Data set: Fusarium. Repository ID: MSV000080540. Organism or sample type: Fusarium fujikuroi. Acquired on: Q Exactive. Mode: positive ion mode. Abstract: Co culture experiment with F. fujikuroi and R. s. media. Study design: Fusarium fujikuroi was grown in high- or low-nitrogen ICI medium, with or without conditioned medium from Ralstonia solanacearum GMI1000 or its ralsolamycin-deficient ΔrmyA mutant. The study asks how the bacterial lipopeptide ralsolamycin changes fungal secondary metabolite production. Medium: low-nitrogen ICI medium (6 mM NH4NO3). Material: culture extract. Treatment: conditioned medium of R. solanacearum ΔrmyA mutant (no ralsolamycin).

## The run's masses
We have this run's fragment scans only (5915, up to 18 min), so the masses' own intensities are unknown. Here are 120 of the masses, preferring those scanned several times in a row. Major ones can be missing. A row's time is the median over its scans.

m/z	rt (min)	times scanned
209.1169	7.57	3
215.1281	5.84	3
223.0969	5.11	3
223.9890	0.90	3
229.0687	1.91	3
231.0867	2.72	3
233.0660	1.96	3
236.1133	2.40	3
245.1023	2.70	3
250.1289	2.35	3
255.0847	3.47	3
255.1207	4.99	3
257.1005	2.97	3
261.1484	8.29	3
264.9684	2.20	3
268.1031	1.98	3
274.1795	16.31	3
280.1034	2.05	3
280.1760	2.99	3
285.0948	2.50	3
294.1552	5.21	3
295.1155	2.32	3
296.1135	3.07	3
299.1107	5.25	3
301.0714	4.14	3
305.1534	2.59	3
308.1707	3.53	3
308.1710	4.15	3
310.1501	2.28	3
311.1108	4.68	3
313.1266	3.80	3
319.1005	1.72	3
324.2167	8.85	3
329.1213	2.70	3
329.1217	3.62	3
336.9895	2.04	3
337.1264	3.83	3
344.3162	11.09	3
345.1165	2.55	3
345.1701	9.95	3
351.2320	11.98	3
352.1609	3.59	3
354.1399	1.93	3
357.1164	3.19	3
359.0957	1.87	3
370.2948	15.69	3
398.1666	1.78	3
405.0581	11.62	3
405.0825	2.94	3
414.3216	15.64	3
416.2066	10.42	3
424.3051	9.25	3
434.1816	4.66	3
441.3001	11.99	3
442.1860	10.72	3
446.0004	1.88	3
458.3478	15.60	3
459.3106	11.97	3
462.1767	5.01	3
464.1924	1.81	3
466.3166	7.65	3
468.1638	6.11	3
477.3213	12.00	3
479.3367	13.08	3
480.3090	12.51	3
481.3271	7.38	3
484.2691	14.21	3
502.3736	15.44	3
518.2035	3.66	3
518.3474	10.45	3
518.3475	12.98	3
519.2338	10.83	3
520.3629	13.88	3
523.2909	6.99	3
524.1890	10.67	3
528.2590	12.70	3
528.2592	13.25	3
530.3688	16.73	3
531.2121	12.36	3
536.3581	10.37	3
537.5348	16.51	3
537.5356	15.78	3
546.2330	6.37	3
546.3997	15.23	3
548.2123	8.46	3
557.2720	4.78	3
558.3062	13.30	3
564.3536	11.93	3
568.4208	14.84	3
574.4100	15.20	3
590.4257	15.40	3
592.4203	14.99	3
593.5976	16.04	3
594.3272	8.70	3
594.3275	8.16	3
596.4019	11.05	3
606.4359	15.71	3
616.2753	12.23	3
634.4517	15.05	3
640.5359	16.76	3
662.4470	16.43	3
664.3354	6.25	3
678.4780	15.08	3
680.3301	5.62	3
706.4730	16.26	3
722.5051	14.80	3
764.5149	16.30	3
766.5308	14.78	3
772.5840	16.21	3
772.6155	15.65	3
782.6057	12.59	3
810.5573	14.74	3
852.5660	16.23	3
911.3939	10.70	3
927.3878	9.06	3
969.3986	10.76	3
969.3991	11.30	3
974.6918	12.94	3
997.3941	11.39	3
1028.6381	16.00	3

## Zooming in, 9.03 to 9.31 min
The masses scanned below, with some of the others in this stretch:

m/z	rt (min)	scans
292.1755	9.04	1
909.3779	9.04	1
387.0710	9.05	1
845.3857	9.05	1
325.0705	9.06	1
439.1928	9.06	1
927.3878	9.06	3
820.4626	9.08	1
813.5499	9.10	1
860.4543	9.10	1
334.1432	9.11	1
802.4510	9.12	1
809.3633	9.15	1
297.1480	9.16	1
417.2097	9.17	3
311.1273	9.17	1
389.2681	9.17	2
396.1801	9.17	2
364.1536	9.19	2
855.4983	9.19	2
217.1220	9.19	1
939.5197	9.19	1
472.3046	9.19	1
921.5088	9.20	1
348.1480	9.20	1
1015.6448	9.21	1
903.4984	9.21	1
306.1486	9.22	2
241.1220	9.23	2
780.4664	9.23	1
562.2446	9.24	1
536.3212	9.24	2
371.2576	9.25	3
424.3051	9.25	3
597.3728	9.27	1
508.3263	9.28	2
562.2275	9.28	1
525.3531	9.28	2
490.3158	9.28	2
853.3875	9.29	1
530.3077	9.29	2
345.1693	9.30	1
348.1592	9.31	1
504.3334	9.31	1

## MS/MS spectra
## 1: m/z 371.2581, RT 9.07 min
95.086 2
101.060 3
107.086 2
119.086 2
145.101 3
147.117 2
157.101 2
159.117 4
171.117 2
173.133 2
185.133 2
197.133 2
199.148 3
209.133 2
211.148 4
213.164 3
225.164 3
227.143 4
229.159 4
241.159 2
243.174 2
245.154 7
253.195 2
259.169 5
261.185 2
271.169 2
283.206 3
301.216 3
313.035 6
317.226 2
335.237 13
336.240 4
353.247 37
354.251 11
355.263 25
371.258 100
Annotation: Ion formula C24H35O3+; adduct and structure open. Confidence 1.00. Class: Steroids and steroid derivatives. Possibly formed in the source.
Assigned peaks: 95.086: C7H11+; 101.060: C5H9O2+; 107.086: C8H11+; 119.086: C9H11+; 145.101: C11H13+; 147.117: C11H15+; 157.101: C12H13+; 159.117: C12H15+; 171.117: C13H15+; 173.133: C13H17+; 185.133: C14H17+; 197.133: C15H17+; 199.148: C15H19+; 209.133: C16H17+; 211.148: C16H19+; 213.164: C16H21+; 225.164: C17H21+; 227.143: C16H19O+; 229.159: C16H21O+; 241.159: C17H21O+; 243.174: C17H23O+; 245.154: C16H21O2+; 259.169: C17H23O2+; 261.185: C17H25O2+; 271.169: C18H23O2+; 283.206: C20H27O+; 301.216: C20H29O2+; 317.226: C24H29+; 335.237: C24H31O+; 353.247: C24H33O2+; 371.258: C24H35O3+ (precursor)

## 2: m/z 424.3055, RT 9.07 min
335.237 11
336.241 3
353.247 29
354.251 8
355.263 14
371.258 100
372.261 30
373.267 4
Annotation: [M+NH4]+ of C24H38O5; probably 3-Dehydrocholic acid, CC(CCC(=O)O)C1CCC2C3C(O)CC4CC(=O)CCC4(C)C3CC(O)C12C or a near isomer. Confidence 0.85.
Assigned peaks: 335.237: C24H31O+; 353.247: C24H33O2+; 371.258: C24H35O3+
Chance of each structure for C24H38O5 [M+NH4]+: 31% 3-Dehydrocholic acid, CC(CCC(=O)O)C1CCC2C3C(O)CC4CC(=O)CCC4(C)C3CC(O)C12C; 69% not listed

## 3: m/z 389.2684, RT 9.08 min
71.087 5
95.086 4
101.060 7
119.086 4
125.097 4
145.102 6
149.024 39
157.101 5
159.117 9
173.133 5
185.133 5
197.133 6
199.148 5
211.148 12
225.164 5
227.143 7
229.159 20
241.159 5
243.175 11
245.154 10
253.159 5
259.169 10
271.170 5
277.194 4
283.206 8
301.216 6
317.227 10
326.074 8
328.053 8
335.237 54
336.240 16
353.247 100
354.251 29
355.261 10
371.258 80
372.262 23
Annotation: Ion formula C24H37O4+; adduct and structure open. Confidence 1.00.
Assigned peaks: 71.087: C5H11+; 95.086: C7H11+; 101.060: C5H9O2+; 119.086: C9H11+; 125.097: C8H13O+; 145.102: C11H13+; 149.024: C8H5O3+; 157.101: C12H13+; 159.117: C12H15+; 173.133: C13H17+; 185.133: C14H17+; 197.133: C15H17+; 199.148: C15H19+; 211.148: C16H19+; 225.164: C17H21+; 227.143: C16H19O+; 229.159: C16H21O+; 241.159: C17H21O+; 243.175: C17H23O+; 245.154: C16H21O2+; 259.169: C17H23O2+; 271.170: C18H23O2+; 283.206: C20H27O+; 301.216: C20H29O2+; 317.227: C24H29+; 335.237: C24H31O+; 353.247: C24H33O2+; 371.258: C24H35O3+

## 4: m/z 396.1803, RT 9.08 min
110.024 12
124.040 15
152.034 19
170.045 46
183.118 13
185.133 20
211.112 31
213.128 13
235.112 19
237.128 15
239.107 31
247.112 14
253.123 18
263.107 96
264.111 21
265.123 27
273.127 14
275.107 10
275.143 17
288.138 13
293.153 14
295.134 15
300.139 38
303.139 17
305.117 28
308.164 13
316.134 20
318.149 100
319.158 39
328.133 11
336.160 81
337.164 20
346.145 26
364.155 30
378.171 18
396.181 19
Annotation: Ion formula C23H26NO5+; adduct and structure open. Confidence 0.98.
Assigned peaks: 110.024: C5H4NO2+; 124.040: C6H6NO2+; 152.034: C7H6NO3+; 170.045: C7H8NO4+; 183.118: C14H15+; 185.133: C14H17+; 211.112: C15H15O+; 213.128: C15H17O+; 235.112: C17H15O+; 237.128: C17H17O+; 239.107: C16H15O2+; 247.112: C18H15O+; 253.123: C17H17O2+; 263.107: C18H15O2+; 265.123: C18H17O2+; 275.107: C19H15O2+; 275.143: C20H19O+; 288.138: C20H18NO+; 293.153: C20H21O2+; 295.134: C19H19O3+; 300.139: C21H18NO+; 303.139: C21H19O2+; 305.117: C20H17O3+; 316.134: C21H18NO2+; 318.149: C21H20NO2+; 319.158: C21H21NO2+•; 328.133: C19H20O5+•; 336.160: C21H22NO3+; 346.145: C22H20NO3+; 364.155: C22H22NO4+; 378.171: C23H24NO4+; 396.181: C23H26NO5+ (precursor)

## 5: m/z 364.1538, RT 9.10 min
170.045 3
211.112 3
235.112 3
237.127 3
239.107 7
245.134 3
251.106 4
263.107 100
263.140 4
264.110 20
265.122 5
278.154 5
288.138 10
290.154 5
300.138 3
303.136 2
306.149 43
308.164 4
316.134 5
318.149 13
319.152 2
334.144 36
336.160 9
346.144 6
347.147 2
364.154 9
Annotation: Ion formula C22H22NO4+; adduct and structure open. Confidence 0.96.
Assigned peaks: 239.107: C16H15O2+; 263.107: C18H15O2+; 265.122: C18H17O2+; 278.154: C19H20NO+; 288.138: C20H18NO+; 290.154: C20H20NO+; 306.149: C20H20NO2+; 316.134: C21H18NO2+; 318.149: C21H20NO2+; 334.144: C21H20NO3+; 336.160: C21H22NO3+; 346.144: C22H20NO3+; 364.154: C22H22NO4+ (precursor)

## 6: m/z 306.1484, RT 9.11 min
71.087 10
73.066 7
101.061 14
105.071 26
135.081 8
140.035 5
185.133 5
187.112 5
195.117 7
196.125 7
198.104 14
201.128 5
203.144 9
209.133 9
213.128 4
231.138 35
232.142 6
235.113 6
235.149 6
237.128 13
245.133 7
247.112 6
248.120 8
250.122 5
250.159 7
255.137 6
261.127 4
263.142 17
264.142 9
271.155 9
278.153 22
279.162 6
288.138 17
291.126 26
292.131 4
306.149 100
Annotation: Precursor ion composition C20H20NO2+; no structure assigned.
Assigned peaks: 71.087: C5H11+; 73.066: C4H9O+; 101.061: C5H9O2+; 105.071: C8H9+; 135.081: C9H11O+; 185.133: C14H17+; 187.112: C13H15O+; 195.117: C15H15+; 196.125: C15H16+•; 198.104: C14H14O+•; 201.128: C14H17O+; 209.133: C16H17+; 213.128: C15H17O+; 235.113: C17H15O+; 235.149: C18H19+; 237.128: C17H17O+; 245.133: C19H17+; 247.112: C18H15O+; 248.120: C18H16O+•; 250.159: C18H20N+; 288.138: C20H18NO+; 291.126: C19H17NO2+•; 306.149: C20H20NO2+ (precursor)

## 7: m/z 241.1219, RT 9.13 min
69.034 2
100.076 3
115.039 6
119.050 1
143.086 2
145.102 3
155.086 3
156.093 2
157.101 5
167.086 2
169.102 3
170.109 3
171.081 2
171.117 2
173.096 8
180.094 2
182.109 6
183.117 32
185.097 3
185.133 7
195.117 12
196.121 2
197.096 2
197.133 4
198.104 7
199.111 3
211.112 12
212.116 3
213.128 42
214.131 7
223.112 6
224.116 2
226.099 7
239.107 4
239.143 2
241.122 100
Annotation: Ion formula C16H17O2+; adduct and structure open. Confidence 0.99.
Assigned peaks: 69.034: C4H5O+; 143.086: C11H11+; 145.102: C11H13+; 155.086: C12H11+; 157.101: C12H13+; 167.086: C13H11+; 169.102: C13H13+; 171.081: C12H11O+; 171.117: C13H15+; 173.096: C12H13O+; 182.109: C14H14+•; 183.117: C14H15+; 185.097: C13H13O+; 185.133: C14H17+; 195.117: C15H15+; 197.096: C14H13O+; 197.133: C15H17+; 198.104: C14H14O+•; 211.112: C15H15O+; 213.128: C15H17O+; 223.112: C16H15O+; 226.099: C15H14O2+•; 241.122: C16H17O2+ (precursor)

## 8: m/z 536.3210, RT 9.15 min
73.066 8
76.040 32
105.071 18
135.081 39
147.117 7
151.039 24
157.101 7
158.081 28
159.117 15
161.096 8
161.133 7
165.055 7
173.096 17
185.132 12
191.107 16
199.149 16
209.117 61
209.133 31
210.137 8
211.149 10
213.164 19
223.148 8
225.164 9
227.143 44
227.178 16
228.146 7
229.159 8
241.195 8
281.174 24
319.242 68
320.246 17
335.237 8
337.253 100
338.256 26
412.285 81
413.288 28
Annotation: Low-mass fragments fit 161.133 C12H17+, 159.117 C12H15+, 158.081 C7H12NO3+, 157.101 C12H13+, 147.117 C11H15+, 135.081 C9H11O+, 105.071 C8H9+. Formula: undetermined. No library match.

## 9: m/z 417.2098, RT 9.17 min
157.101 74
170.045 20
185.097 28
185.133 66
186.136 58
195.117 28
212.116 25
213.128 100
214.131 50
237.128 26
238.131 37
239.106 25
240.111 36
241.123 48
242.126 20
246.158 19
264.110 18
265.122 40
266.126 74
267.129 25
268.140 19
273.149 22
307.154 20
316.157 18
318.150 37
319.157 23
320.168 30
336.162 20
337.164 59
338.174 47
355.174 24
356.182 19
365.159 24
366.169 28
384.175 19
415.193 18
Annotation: Low-mass fragments fit 157.101 C12H13+. Formula: undetermined. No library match.

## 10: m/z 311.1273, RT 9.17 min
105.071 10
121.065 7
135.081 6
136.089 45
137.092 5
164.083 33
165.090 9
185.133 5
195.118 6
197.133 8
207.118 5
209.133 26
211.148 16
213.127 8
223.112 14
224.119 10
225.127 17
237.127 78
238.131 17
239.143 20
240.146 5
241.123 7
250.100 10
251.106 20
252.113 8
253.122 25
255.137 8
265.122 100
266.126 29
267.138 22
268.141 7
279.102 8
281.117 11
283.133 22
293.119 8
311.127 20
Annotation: Ion formula C19H19O4+; adduct and structure open. Confidence 0.99.
Assigned peaks: 105.071: C8H9+; 121.065: C8H9O+; 135.081: C9H11O+; 136.089: C9H12O+•; 164.083: C10H12O2+•; 195.118: C15H15+; 197.133: C15H17+; 207.118: C16H15+; 209.133: C16H17+; 211.148: C16H19+; 223.112: C16H15O+; 225.127: C16H17O+; 237.127: C17H17O+; 239.143: C17H19O+; 241.123: C16H17O2+; 250.100: C17H14O2+•; 265.122: C18H17O2+; 267.138: C18H19O2+; 279.102: C18H15O3+; 281.117: C18H17O3+; 293.119: C19H17O3+; 311.127: C19H19O4+ (precursor)

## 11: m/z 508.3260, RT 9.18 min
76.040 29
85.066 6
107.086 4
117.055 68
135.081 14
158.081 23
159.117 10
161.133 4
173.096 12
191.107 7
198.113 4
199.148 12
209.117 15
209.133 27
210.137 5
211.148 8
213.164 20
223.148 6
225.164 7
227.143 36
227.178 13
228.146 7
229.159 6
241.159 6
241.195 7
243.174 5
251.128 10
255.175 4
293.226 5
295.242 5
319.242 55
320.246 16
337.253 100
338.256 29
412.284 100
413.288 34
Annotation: Likely formula C28H45NO7 ([M+H]+, ion C28H46NO7+). Confidence 0.93.
Assigned peaks: 76.040: C2H6NO2+; 85.066: C5H9O+; 107.086: C8H11+; 117.055: C5H9O3+; 135.081: C9H11O+; 158.081: C7H12NO3+; 159.117: C12H15+; 161.133: C12H17+; 173.096: C12H13O+; 191.107: C12H15O2+; 198.113: C10H16NO3+; 199.148: C15H19+; 209.133: C16H17+; 211.148: C16H19+; 213.164: C16H21+; 223.148: C17H19+; 225.164: C17H21+; 227.143: C16H19O+; 229.159: C16H21O+; 241.159: C17H21O+; 251.128: C14H19O4+; 255.175: C18H23O+; 295.242: C22H31+; 412.284: C26H38NO3+

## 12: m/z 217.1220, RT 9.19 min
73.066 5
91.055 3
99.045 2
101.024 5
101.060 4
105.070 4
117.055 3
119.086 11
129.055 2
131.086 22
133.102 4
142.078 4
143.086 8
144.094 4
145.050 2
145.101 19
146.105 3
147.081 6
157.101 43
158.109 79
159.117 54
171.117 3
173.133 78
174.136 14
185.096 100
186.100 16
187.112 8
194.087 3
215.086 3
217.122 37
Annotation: Ion formula C14H17O2+; adduct and structure open. Confidence 1.00.
Assigned peaks: 73.066: C4H9O+; 101.060: C5H9O2+; 119.086: C9H11+; 131.086: C10H11+; 133.102: C10H13+; 143.086: C11H11+; 145.101: C11H13+; 147.081: C10H11O+; 157.101: C12H13+; 158.109: C12H14+•; 159.117: C12H15+; 173.133: C13H17+; 185.096: C13H13O+; 187.112: C13H15O+; 217.122: C14H17O2+ (precursor)

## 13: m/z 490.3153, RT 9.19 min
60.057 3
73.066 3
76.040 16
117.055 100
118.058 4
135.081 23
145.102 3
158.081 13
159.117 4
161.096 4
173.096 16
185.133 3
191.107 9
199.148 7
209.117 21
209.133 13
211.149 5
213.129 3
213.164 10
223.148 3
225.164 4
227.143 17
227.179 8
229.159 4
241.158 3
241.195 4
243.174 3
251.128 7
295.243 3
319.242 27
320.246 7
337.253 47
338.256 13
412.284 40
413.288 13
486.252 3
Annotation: Appears at about the same time as scan 11, and the two masses fit one molecule, C28H45NO7, as [M+H]+ there and [M+H-H2O]+ here. The ion is then C28H44NO6+.
Assigned peaks: 76.040: C2H6NO2+; 117.055: C5H9O3+; 135.081: C9H11O+; 158.081: C7H12NO3+; 159.117: C12H15+; 161.096: C11H13O+; 173.096: C12H13O+; 191.107: C12H15O2+; 199.148: C15H19+; 209.117: C12H17O3+; 209.133: C16H17+; 211.149: C16H19+; 213.164: C16H21+; 225.164: C17H21+; 227.143: C16H19O+; 251.128: C14H19O4+; 337.253: C24H33O+; 412.284: C26H38NO3+

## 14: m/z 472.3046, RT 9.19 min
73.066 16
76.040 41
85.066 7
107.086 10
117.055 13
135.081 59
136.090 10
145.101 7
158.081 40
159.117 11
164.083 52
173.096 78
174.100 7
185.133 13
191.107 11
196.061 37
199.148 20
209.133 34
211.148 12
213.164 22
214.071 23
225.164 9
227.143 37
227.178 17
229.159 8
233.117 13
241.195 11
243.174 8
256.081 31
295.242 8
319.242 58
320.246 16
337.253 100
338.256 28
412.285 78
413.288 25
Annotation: Likely formula C28H45NO7 ([M+H-2H2O]+, ion C28H42NO5+). Confidence 0.82. Class: Steroids and steroid derivatives.
Assigned peaks: 73.066: C4H9O+; 76.040: C2H6NO2+; 85.066: C5H9O+; 107.086: C8H11+; 117.055: C5H9O3+; 135.081: C9H11O+; 136.090: C9H12O+•; 145.101: C11H13+; 158.081: C7H12NO3+; 159.117: C12H15+; 164.083: C10H12O2+•; 173.096: C12H13O+; 185.133: C14H17+; 191.107: C12H15O2+; 196.061: C9H10NO4+; 199.148: C15H19+; 209.133: C16H17+; 211.148: C16H19+; 213.164: C16H21+; 214.071: C9H12NO5+; 225.164: C17H21+; 227.143: C16H19O+; 229.159: C16H21O+; 233.117: C14H17O3+; 241.195: C18H25+; 243.174: C17H23O+; 295.242: C22H31+; 319.242: C24H31+; 337.253: C24H33O+; 412.285: C26H38NO3+

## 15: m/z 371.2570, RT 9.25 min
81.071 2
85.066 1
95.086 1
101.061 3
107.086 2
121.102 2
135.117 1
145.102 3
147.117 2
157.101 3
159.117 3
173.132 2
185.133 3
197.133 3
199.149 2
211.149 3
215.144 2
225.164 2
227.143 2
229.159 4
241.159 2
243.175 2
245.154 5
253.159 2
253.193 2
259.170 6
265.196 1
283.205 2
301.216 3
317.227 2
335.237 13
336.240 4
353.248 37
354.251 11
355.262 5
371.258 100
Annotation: Ion formula C24H35O3+; adduct and structure open. Confidence 1.00.
Assigned peaks: 81.071: C6H9+; 101.061: C5H9O2+; 107.086: C8H11+; 121.102: C9H13+; 145.102: C11H13+; 147.117: C11H15+; 157.101: C12H13+; 159.117: C12H15+; 185.133: C14H17+; 197.133: C15H17+; 199.149: C15H19+; 211.149: C16H19+; 215.144: C15H19O+; 225.164: C17H21+; 227.143: C16H19O+; 229.159: C16H21O+; 241.159: C17H21O+; 243.175: C17H23O+; 245.154: C16H21O2+; 253.159: C18H21O+; 259.170: C17H23O2+; 301.216: C20H29O2+; 317.227: C24H29+; 335.237: C24H31O+; 353.248: C24H33O2+; 371.258: C24H35O3+ (precursor)

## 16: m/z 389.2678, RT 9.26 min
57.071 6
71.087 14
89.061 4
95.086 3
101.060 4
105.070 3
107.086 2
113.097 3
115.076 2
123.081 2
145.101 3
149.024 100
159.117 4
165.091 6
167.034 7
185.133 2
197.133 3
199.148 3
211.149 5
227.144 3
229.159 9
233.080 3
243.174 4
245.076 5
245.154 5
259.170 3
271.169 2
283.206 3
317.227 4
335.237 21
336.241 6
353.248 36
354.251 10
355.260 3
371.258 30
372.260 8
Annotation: Ion formula C24H37O4+; adduct and structure open. Confidence 1.00.
Assigned peaks: 57.071: C4H9+; 71.087: C5H11+; 101.060: C5H9O2+; 149.024: C8H5O3+; 165.091: C10H13O2+; 167.034: C8H7O4+; 211.149: C16H19+; 229.159: C16H21O+; 243.174: C17H23O+; 245.154: C16H21O2+; 317.227: C24H29+; 335.237: C24H31O+; 353.248: C24H33O2+; 371.258: C24H35O3+

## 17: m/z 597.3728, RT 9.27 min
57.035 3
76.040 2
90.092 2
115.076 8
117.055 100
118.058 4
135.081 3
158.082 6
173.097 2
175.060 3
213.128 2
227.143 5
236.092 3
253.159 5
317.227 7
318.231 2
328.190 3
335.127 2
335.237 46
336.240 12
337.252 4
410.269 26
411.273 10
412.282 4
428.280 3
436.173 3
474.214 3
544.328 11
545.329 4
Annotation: Low-mass fragments fit 158.082 C7H12NO3+, 117.055 C5H9O3+, 115.076 C6H11O2+. Formula: undetermined. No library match.

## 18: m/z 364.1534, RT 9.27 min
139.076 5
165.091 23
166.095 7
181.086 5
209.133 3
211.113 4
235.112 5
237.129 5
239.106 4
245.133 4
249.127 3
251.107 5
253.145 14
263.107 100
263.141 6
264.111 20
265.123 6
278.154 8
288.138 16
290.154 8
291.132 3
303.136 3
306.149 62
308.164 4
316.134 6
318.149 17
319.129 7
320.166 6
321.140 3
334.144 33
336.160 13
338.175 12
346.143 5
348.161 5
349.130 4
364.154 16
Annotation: Ion formula C22H22NO4+; adduct and structure open. Confidence 0.94.
Assigned peaks: 139.076: C8H11O2+; 165.091: C10H13O2+; 181.086: C10H13O3+; 211.113: C15H15O+; 235.112: C17H15O+; 237.129: C17H17O+; 251.107: C17H15O2+; 263.107: C18H15O2+; 265.123: C18H17O2+; 278.154: C19H20NO+; 288.138: C20H18NO+; 290.154: C20H20NO+; 306.149: C20H20NO2+; 316.134: C21H18NO2+; 318.149: C21H20NO2+; 320.166: C21H22NO2+; 334.144: C21H20NO3+; 336.160: C21H22NO3+; 364.154: C22H22NO4+ (precursor)

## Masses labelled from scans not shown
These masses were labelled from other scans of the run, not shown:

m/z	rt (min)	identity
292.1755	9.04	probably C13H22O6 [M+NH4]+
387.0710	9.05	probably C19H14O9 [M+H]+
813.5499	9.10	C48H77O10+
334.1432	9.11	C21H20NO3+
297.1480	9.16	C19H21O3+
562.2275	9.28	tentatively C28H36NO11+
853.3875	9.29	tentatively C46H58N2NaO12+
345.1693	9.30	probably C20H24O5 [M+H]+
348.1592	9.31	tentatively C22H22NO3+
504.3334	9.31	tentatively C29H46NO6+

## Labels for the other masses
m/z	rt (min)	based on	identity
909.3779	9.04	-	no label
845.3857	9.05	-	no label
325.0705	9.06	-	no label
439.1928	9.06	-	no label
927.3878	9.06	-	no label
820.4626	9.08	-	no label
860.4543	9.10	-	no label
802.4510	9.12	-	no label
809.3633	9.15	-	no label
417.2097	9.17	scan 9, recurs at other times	no label (perhaps background, or a peak's tail)
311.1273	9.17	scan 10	C19H19O4+
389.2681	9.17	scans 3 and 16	C24H37O4+
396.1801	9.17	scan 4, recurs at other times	C23H26NO5+ (perhaps background, or a peak's tail)
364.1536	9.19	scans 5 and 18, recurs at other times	C22H22NO4+ (perhaps background, or a peak's tail)
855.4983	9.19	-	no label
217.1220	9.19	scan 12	C14H17O2+
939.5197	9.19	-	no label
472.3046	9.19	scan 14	probably C28H45NO7 [M+H-2H2O]+
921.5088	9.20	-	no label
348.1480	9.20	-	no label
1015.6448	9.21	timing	probably [2M+H]+ of the molecule that gives 508.3263 (C28H45NO7)
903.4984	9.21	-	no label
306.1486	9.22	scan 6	C20H20NO2+
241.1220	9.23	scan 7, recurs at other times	C16H17O2+ (perhaps background, or a peak's tail)
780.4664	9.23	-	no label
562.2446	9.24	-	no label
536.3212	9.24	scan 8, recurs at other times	no label (perhaps background, or a peak's tail)
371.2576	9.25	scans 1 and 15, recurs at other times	C24H35O3+ (perhaps background, or a peak's tail)
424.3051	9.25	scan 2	likely 3-Dehydrocholic acid or an isomer, C24H38O5 [M+NH4]+
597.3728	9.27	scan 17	no label
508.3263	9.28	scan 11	probably C28H45NO7 [M+H]+
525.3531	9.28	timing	probably [M+NH4]+ of the molecule that gives 508.3263 (C28H45NO7)
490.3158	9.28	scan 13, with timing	probably [M+H-H2O]+ of the molecule that gives 508.3263 (C28H45NO7)
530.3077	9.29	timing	probably [M+Na]+ of the molecule that gives 508.3263 (C28H45NO7)

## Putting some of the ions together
- At 9.28 min, 5 masses probably come from one molecule, C28H45NO7: 508.3263 [M+H]+, 530.3077 [M+Na]+, 525.3531 [M+NH4]+, 490.3158 [M+H-H2O]+ and 1015.6448 [2M+H]+.